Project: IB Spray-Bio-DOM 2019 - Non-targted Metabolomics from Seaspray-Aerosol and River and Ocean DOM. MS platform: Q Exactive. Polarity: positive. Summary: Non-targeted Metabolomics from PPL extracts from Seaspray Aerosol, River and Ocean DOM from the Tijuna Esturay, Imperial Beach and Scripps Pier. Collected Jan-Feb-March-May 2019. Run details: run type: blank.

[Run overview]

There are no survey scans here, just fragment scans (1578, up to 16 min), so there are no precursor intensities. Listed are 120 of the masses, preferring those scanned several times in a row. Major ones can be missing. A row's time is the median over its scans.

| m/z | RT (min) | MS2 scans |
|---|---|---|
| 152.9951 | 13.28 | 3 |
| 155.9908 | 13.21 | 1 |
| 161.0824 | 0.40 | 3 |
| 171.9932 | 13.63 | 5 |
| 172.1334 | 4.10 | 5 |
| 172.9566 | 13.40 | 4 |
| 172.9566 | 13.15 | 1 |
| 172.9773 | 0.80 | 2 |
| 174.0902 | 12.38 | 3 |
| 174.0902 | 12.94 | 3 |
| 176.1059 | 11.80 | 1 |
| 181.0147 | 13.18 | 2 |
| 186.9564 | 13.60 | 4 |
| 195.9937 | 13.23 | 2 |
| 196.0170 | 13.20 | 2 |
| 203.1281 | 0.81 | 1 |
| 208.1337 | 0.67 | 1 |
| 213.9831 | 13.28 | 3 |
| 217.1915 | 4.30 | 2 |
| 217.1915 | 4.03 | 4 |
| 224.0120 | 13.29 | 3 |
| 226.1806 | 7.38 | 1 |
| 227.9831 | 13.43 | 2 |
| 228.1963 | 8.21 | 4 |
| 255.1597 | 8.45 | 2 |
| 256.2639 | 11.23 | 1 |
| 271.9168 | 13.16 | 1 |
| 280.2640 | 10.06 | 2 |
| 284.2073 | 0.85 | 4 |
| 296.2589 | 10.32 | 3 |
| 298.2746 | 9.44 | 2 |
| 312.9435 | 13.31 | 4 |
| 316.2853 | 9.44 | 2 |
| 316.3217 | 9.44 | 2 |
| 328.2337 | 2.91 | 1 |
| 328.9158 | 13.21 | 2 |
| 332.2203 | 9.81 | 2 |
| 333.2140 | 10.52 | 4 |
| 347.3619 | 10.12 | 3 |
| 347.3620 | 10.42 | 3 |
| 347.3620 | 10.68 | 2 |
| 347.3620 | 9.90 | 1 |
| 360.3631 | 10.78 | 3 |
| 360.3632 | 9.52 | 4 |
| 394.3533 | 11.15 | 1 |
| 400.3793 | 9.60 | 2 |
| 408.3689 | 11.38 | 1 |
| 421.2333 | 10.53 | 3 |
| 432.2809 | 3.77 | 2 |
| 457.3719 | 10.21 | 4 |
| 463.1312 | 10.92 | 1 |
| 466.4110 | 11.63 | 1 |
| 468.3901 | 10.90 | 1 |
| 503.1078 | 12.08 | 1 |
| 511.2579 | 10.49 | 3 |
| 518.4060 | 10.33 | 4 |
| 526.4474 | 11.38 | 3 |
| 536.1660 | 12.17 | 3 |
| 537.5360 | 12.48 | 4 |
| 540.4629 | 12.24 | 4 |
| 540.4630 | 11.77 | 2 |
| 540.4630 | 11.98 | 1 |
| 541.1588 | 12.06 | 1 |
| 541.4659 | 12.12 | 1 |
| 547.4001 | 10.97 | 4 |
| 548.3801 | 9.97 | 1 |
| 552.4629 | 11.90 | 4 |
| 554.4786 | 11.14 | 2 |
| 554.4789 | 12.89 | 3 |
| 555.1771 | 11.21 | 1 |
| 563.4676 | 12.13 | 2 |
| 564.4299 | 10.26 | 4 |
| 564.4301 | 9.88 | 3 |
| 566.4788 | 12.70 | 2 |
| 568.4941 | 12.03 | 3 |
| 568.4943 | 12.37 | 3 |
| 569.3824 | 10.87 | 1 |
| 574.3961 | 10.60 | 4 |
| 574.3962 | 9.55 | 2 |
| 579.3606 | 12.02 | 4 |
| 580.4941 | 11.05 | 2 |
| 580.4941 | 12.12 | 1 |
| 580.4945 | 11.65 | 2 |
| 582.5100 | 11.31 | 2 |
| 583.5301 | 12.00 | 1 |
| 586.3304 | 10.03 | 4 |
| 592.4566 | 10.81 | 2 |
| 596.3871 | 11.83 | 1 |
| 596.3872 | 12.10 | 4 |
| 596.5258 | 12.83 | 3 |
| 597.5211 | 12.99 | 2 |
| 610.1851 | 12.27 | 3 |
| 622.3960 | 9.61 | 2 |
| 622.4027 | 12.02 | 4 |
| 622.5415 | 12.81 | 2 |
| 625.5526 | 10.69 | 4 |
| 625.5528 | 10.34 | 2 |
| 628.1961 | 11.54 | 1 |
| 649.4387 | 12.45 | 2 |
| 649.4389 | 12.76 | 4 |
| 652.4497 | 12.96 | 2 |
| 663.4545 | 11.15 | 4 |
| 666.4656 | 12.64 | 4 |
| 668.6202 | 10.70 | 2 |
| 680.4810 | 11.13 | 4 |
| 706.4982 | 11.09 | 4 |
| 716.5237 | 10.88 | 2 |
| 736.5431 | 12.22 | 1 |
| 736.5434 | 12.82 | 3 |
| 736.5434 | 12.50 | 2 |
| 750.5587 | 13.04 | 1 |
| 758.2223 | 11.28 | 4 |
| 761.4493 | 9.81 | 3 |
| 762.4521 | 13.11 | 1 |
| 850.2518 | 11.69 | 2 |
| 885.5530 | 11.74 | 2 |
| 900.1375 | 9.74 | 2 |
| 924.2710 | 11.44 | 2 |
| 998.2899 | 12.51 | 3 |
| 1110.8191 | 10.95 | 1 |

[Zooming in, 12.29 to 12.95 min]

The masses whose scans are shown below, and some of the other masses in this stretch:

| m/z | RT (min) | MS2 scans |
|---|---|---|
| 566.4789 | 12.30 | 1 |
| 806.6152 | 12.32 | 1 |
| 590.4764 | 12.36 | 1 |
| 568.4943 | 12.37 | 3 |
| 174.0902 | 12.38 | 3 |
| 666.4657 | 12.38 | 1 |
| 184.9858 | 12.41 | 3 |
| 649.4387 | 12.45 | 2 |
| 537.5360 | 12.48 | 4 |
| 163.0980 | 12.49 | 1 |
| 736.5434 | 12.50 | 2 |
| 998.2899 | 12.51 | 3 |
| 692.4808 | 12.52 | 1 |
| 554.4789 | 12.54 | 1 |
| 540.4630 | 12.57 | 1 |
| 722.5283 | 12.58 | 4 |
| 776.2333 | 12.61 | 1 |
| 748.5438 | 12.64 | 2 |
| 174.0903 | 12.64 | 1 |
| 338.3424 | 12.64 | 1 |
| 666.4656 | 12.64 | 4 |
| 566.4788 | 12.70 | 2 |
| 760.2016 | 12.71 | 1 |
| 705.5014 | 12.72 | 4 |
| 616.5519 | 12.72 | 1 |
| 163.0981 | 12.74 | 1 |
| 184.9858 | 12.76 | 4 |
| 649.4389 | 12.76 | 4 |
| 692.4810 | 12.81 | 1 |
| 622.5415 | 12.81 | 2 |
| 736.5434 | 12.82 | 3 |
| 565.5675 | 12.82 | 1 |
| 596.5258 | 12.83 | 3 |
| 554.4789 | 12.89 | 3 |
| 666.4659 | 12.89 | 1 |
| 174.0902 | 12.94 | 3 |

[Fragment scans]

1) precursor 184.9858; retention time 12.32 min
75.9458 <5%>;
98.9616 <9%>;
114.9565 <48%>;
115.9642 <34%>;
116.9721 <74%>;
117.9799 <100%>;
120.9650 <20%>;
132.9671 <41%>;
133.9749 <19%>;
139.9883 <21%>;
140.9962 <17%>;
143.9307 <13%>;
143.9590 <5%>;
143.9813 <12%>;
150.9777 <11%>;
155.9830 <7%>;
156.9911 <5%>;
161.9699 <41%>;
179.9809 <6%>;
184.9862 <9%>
Likely inorganic or metal-containing ion. Estimated probability 0.80.

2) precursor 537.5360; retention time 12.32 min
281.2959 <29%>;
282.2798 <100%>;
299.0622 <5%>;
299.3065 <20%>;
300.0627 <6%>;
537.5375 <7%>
[M+H]+ of C34H68N2O2; probably N-[2-(hexadecanoylamino)ethyl]hexadecanamide, CCCCCCCCCCCCCCCC(=O)NCCNC(=O)CCCCCCCCCCCCCCC or a near isomer. Estimated probability 0.73. Class: Fatty Acyls.
Peaks: 537.5375 = precursor; 299.3065 = C18H39N2O+; 282.2798 = C18H36NO+; 281.2959 = C18H37N2+

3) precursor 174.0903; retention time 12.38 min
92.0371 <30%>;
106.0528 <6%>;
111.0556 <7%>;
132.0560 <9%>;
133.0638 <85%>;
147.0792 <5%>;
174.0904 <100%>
Low-mass fragments fit 132.0560 C7H6N3+. Formula: undetermined. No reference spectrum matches.

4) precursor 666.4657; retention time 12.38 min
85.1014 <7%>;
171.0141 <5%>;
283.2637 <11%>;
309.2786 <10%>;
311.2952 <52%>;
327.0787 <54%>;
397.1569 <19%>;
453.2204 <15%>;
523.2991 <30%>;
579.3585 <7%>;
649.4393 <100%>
Losses from the precursor: NH3 to 649.4393. Low-mass fragments fit 85.1014 C6H13+. Formula: undetermined. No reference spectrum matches.

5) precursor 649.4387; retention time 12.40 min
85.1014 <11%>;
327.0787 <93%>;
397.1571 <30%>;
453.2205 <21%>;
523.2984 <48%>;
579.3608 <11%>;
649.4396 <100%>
Low-mass fragments fit 85.1014 C6H13+. Formula candidates: C41H62O4P+ 0.34. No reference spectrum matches.

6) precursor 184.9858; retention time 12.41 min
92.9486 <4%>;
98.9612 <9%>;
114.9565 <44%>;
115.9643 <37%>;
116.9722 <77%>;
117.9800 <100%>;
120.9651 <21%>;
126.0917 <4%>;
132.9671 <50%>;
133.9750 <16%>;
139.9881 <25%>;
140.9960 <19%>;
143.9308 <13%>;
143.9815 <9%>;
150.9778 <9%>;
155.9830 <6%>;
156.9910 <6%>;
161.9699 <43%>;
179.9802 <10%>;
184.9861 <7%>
Likely inorganic or metal-containing ion. Estimated probability 0.80.

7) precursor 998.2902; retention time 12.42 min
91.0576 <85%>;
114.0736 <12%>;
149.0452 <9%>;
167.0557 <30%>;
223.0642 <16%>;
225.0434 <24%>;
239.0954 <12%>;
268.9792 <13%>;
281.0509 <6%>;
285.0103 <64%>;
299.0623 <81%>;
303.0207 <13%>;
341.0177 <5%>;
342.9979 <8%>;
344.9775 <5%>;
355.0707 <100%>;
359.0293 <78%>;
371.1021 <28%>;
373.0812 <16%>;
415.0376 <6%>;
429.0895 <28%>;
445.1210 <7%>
Likely siloxane background ion. Estimated probability 0.95.

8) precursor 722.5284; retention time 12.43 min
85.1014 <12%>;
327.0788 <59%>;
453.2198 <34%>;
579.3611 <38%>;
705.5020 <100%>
Best ion formula, uncertain: C45H73NO4P+. Estimated probability 0.51.
Structure candidates for C45H69O4P [M+NH4]+, most likely first: tris(4-nonylphenyl) phosphate, CCCCCCCCCc1ccc(OP(=O)(Oc2ccc(CCCCCCCCC)cc2)Oc2ccc(CCCCCCCCC)cc2)cc1, p=0.20; tris(2-nonylphenyl) phosphate, CCCCCCCCCc1ccccc1OP(=O)(Oc1ccccc1CCCCCCCCC)Oc1ccccc1CCCCCCCCC, p=0.05; (3-nonylphenyl) bis(4-nonylphenyl) phosphate, CCCCCCCCCc1ccc(OP(=O)(Oc2ccc(CCCCCCCCC)cc2)Oc2cccc(CCCCCCCCC)c2)cc1, p=0.03; CC(C)CCCCCCc1ccc(OP(=O)(Oc2ccc(CCCCCCC(C)C)cc2)Oc2ccc(CCCCCCC(C)C)cc2)cc1 (in silico), p=0.03; other, p=0.69
Peaks: 705.5020 = C45H70O4P+ (loss of NH3); 579.3611 = C36H52O4P+ (loss of C9H21N); 453.2198 = C27H34O4P+; 327.0788 = C18H16O4P+; 85.1014 = C6H13+

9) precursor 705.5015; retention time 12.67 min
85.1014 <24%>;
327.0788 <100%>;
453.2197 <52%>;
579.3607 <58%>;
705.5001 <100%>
Best ion formula, uncertain: C45H70O4P+. Estimated probability 0.67. Class: Organic phosphoric acids and derivatives.
Structure candidates for C45H69O4P [M+H]+, most likely first: tris(2-nonylphenyl) phosphate, CCCCCCCCCc1ccccc1OP(=O)(Oc1ccccc1CCCCCCCCC)Oc1ccccc1CCCCCCCCC, p=0.09; tris[2-(7-methyloctyl)phenyl] phosphate, CC(C)CCCCCCc1ccccc1OP(=O)(Oc1ccccc1CCCCCCC(C)C)Oc1ccccc1CCCCCCC(C)C, p=0.07; tris(4-nonylphenyl) phosphate, CCCCCCCCCc1ccc(OP(=O)(Oc2ccc(CCCCCCCCC)cc2)Oc2ccc(CCCCCCCCC)cc2)cc1, p=0.07; CCCCCCC(C)(C)c1ccc(OP(=O)(Oc2ccc(C(C)(C)CCCCCC)cc2)Oc2ccc(C(C)(C)CCCCCC)cc2)cc1 (in silico), p=0.04; other, p=0.73
Peaks: 705.5001 = precursor; 579.3607 = C36H52O4P+ (loss of C9H18); 453.2197 = C27H34O4P+; 327.0788 = C18H16O4P+; 85.1014 = C6H13+

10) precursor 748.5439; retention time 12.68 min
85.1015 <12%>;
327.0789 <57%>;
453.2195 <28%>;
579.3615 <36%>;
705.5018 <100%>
Low-mass fragments fit 85.1015 C6H13+. Formula candidates: C47H75NO4P+ 0.13. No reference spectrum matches.

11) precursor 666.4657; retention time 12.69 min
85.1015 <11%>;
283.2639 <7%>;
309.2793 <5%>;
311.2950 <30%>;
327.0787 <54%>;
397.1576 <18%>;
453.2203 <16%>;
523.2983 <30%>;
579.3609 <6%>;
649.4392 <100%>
Losses from the precursor: NH3 to 649.4392. Low-mass fragments fit 85.1015 C6H13+. Formula candidates: C41H65NO4P+ 0.22. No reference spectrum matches.

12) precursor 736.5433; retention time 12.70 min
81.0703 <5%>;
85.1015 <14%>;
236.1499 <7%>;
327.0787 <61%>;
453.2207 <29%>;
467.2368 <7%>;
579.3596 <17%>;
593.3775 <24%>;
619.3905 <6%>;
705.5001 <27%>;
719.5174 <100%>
Best ion formula, uncertain: C46H75NO4P+. Another ion of the same compound would help confirm this. Estimated probability 0.56.
Peaks: 719.5174 = C46H72O4P+ (loss of NH3); 705.5001 = C45H70O4P+ (loss of CH5N); 593.3775 = C37H54O4P+ (loss of C9H21N); 579.3596 = C36H52O4P+ (loss of C10H23N); 467.2368 = C28H36O4P+; 453.2207 = C27H34O4P+; 327.0787 = C18H16O4P+; 85.1015 = C6H13+; 81.0703 = C6H9+

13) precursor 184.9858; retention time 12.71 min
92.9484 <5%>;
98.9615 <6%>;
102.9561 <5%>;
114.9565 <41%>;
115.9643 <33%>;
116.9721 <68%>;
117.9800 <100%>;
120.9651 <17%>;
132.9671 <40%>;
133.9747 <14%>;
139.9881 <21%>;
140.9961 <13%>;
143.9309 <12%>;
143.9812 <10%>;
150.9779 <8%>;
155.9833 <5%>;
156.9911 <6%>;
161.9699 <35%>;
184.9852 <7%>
Likely inorganic or metal-containing ion. Estimated probability 0.80.

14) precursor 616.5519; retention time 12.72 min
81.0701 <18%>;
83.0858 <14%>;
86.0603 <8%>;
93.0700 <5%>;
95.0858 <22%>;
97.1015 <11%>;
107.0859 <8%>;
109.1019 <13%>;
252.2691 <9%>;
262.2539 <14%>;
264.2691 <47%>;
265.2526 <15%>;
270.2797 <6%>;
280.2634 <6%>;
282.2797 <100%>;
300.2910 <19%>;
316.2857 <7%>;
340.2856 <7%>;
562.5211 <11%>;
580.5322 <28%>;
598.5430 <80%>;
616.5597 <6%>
A weak lead: Cer 36:0;O5, C36H73NO6, [M+H]+. Estimated probability 0.80.
Peaks: 616.5597 = precursor; 598.5430 = C36H72NO5+ (loss of H2O); 580.5322 = C36H70NO4+ (loss of 2 H2O); 562.5211 = C36H68NO3+ (loss of 3 H2O); 316.2857 = C18H38NO3+; 300.2910 = C18H38NO2+; 282.2797 = C18H36NO+; 280.2634 = C18H34NO+; 270.2797 = C17H36NO+; 265.2526 = C18H33O+; 264.2691 = C18H34N+; 262.2539 = C18H32N+; 252.2691 = C17H34N+; 109.1019 = C8H13+; 107.0859 = C8H11+; 97.1015 = C7H13+; 95.0858 = C7H11+; 93.0700 = C7H9+; 86.0603 = C4H8NO+; 83.0858 = C6H11+; 81.0701 = C6H9+

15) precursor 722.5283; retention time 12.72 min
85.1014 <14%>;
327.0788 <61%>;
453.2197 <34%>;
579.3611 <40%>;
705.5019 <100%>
Best ion formula, uncertain: C45H73NO4P+. Estimated probability 0.51.
Structure candidates for C45H69O4P [M+NH4]+, most likely first: tris(4-nonylphenyl) phosphate, CCCCCCCCCc1ccc(OP(=O)(Oc2ccc(CCCCCCCCC)cc2)Oc2ccc(CCCCCCCCC)cc2)cc1, p=0.20; tris(2-nonylphenyl) phosphate, CCCCCCCCCc1ccccc1OP(=O)(Oc1ccccc1CCCCCCCCC)Oc1ccccc1CCCCCCCCC, p=0.05; (3-nonylphenyl) bis(4-nonylphenyl) phosphate, CCCCCCCCCc1ccc(OP(=O)(Oc2ccc(CCCCCCCCC)cc2)Oc2cccc(CCCCCCCCC)c2)cc1, p=0.03; CC(C)CCCCCCc1ccc(OP(=O)(Oc2ccc(CCCCCCC(C)C)cc2)Oc2ccc(CCCCCCC(C)C)cc2)cc1 (in silico), p=0.03; other, p=0.69
Peaks: 705.5019 = C45H70O4P+ (loss of NH3); 579.3611 = C36H52O4P+ (loss of C9H21N); 453.2197 = C27H34O4P+; 327.0788 = C18H16O4P+; 85.1014 = C6H13+

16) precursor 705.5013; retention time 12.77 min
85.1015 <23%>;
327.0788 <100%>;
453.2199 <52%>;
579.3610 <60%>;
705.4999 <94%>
Best ion formula, uncertain: C45H70O4P+. Estimated probability 0.67. Class: Organic phosphoric acids and derivatives.
Structure candidates for C45H69O4P [M+H]+, most likely first: tris(2-nonylphenyl) phosphate, CCCCCCCCCc1ccccc1OP(=O)(Oc1ccccc1CCCCCCCCC)Oc1ccccc1CCCCCCCCC, p=0.09; tris[2-(7-methyloctyl)phenyl] phosphate, CC(C)CCCCCCc1ccccc1OP(=O)(Oc1ccccc1CCCCCCC(C)C)Oc1ccccc1CCCCCCC(C)C, p=0.07; tris(4-nonylphenyl) phosphate, CCCCCCCCCc1ccc(OP(=O)(Oc2ccc(CCCCCCCCC)cc2)Oc2ccc(CCCCCCCCC)cc2)cc1, p=0.07; CCCCCCC(C)(C)c1ccc(OP(=O)(Oc2ccc(C(C)(C)CCCCCC)cc2)Oc2ccc(C(C)(C)CCCCCC)cc2)cc1 (in silico), p=0.04; other, p=0.73
Peaks: 705.4999 = precursor; 579.3610 = C36H52O4P+ (loss of C9H18); 453.2199 = C27H34O4P+; 327.0788 = C18H16O4P+; 85.1015 = C6H13+

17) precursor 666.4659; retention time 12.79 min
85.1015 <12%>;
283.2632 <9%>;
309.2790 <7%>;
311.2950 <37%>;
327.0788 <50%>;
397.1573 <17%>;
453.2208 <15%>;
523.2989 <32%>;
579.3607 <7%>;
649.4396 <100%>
Losses from the precursor: NH3 to 649.4396. Low-mass fragments fit 85.1015 C6H13+. Formula candidates: C41H65NO4P+ 0.19. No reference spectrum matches.

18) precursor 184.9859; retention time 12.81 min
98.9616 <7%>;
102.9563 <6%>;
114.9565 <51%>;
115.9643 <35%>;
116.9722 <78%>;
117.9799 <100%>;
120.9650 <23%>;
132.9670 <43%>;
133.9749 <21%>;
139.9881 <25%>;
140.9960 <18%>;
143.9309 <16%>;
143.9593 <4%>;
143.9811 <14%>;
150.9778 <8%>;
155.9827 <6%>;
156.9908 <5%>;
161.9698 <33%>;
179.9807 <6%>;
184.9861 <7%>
Likely inorganic or metal-containing ion. Estimated probability 0.80.

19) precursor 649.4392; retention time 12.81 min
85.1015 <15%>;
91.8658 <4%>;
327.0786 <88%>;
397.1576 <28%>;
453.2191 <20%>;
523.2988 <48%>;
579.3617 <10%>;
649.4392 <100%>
Low-mass fragments fit 85.1015 C6H13+. Formula candidates: C41H62O4P+ 0.39. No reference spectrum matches.

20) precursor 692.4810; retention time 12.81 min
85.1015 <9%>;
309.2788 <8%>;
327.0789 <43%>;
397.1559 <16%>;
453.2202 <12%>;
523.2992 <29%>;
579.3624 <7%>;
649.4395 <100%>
Low-mass fragments fit 85.1015 C6H13+. Formula candidates: C43H67NO4P+ 0.13. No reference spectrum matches.

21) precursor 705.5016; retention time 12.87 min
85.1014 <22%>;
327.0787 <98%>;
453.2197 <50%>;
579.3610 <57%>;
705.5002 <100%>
Best ion formula, uncertain: C45H70O4P+. A better scan would help confirm this. Estimated probability 0.73.
Structure candidates for C45H69O4P [M+H]+, most likely first: tris(2-nonylphenyl) phosphate, CCCCCCCCCc1ccccc1OP(=O)(Oc1ccccc1CCCCCCCCC)Oc1ccccc1CCCCCCCCC, p=0.10; CCCCCCC(C)(C)c1ccc(OP(=O)(Oc2ccc(C(C)(C)CCCCCC)cc2)Oc2ccc(C(C)(C)CCCCCC)cc2)cc1 (in silico), p=0.04; tris(4-nonylphenyl) phosphate, CCCCCCCCCc1ccc(OP(=O)(Oc2ccc(CCCCCCCCC)cc2)Oc2ccc(CCCCCCCCC)cc2)cc1, p=0.03; other, p=0.83
Peaks: 705.5002 = precursor; 579.3610 = C36H52O4P+ (loss of C9H18); 453.2197 = C27H34O4P+; 327.0787 = C18H16O4P+; 85.1014 = C6H13+

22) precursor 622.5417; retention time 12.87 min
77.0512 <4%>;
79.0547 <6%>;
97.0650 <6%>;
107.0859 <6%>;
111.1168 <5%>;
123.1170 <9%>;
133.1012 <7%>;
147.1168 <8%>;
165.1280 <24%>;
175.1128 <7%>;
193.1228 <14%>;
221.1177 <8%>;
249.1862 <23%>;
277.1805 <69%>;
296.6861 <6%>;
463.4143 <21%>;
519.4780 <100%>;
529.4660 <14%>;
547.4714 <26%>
Best ion formula, uncertain: C38H72NO5+. Estimated probability 0.78.
Peaks: 519.4780 = C34H63O3+ (loss of C4H9NO2); 463.4143 = C30H55O3+ (loss of C8H17NO2); 277.1805 = C17H25O3+; 249.1862 = C16H25O2+; 221.1177 = C13H17O3+; 193.1228 = C12H17O2+; 175.1128 = C12H15O+; 165.1280 = C11H17O+; 147.1168 = C11H15+; 133.1012 = C10H13+; 123.1170 = C9H15+; 111.1168 = C8H15+; 107.0859 = C8H11+; 97.0650 = C6H9O+; 79.0547 = C6H7+

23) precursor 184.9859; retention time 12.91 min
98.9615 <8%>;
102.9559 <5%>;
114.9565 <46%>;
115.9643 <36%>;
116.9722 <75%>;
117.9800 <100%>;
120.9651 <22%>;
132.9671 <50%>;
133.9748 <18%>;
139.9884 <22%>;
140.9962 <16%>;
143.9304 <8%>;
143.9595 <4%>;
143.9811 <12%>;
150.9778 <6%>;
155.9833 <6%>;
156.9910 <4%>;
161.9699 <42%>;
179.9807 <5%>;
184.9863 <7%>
Likely inorganic or metal-containing ion. Estimated probability 0.80.

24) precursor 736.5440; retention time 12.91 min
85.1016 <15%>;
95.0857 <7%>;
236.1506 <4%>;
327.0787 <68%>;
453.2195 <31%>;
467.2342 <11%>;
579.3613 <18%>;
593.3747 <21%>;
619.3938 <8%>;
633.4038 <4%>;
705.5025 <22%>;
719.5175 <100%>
Best ion formula, uncertain: C46H75NO4P+. Another ion of the same compound would help confirm this. Estimated probability 0.62.
Peaks: 719.5175 = C46H72O4P+ (loss of NH3); 705.5025 = C45H70O4P+ (loss of CH5N); 579.3613 = C36H52O4P+ (loss of C10H23N); 453.2195 = C27H34O4P+; 327.0787 = C18H16O4P+; 95.0857 = C7H11+; 85.1016 = C6H13+

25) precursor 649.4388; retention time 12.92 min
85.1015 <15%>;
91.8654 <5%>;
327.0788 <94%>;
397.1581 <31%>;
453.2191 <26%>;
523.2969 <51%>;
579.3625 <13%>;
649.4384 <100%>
Low-mass fragments fit 85.1015 C6H13+. Formula candidates: C41H62O4P+ 0.36. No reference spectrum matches.

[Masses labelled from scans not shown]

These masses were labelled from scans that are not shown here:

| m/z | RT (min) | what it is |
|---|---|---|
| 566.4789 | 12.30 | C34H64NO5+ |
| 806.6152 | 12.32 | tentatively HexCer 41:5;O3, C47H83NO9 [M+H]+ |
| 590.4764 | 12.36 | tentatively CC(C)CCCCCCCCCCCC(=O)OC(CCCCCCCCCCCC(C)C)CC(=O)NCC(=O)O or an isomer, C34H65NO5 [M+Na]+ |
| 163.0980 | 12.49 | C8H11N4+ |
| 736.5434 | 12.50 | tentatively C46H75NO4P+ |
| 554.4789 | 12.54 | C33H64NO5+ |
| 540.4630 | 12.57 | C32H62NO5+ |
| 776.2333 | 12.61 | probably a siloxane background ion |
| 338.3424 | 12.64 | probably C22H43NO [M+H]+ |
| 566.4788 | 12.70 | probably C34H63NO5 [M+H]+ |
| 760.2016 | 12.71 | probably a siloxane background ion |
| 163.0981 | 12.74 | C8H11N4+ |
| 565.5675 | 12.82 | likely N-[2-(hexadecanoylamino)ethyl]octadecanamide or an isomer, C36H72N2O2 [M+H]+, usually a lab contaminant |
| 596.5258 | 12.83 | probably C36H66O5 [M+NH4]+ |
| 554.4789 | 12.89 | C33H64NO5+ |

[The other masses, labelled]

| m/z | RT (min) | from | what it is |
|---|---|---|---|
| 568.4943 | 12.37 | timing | probably [M+H]+ of the molecule that gives 590.4764 (C34H65NO5) |
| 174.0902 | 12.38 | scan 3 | not assigned |
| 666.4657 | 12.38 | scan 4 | not assigned |
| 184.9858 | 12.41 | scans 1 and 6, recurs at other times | probably an inorganic or metal-containing ion (perhaps background, or a peak's tail) |
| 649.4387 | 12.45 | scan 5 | not assigned |
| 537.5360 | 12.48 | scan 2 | likely N-[2-(hexadecanoylamino)ethyl]hexadecanamide or an isomer, C34H68N2O2 [M+H]+, usually a lab contaminant |
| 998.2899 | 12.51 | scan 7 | probably a siloxane background ion |
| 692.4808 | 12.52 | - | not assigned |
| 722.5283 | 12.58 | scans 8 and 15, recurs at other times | tentatively C45H73NO4P+ (perhaps background, or a peak's tail) |
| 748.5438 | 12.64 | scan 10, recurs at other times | not assigned (perhaps background, or a peak's tail) |
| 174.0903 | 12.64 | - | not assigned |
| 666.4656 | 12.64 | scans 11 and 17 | not assigned |
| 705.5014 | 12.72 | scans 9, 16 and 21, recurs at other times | tentatively C45H70O4P+ (perhaps background, or a peak's tail) |
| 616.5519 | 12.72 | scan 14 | tentatively Cer 36:0;O5, C36H73NO6 [M+H]+ |
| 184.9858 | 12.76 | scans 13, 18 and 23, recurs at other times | probably an inorganic or metal-containing ion (perhaps background, or a peak's tail) |
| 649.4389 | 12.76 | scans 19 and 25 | not assigned |
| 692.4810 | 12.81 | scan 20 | not assigned |
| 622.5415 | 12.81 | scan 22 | tentatively C38H72NO5+ |
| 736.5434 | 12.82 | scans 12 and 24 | tentatively C46H75NO4P+ |
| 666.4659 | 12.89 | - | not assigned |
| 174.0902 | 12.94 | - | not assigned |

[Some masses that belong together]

- At 12.36 min, 2 masses probably come from one molecule, tentatively CC(C)CCCCCCCCCCCC(=O)OC(CCCCCCCCCCCC(C)C)CC(=O)NCC(=O)O or an isomer (C34H65NO5): 590.4764 [M+Na]+ and 568.4943 [M+H]+.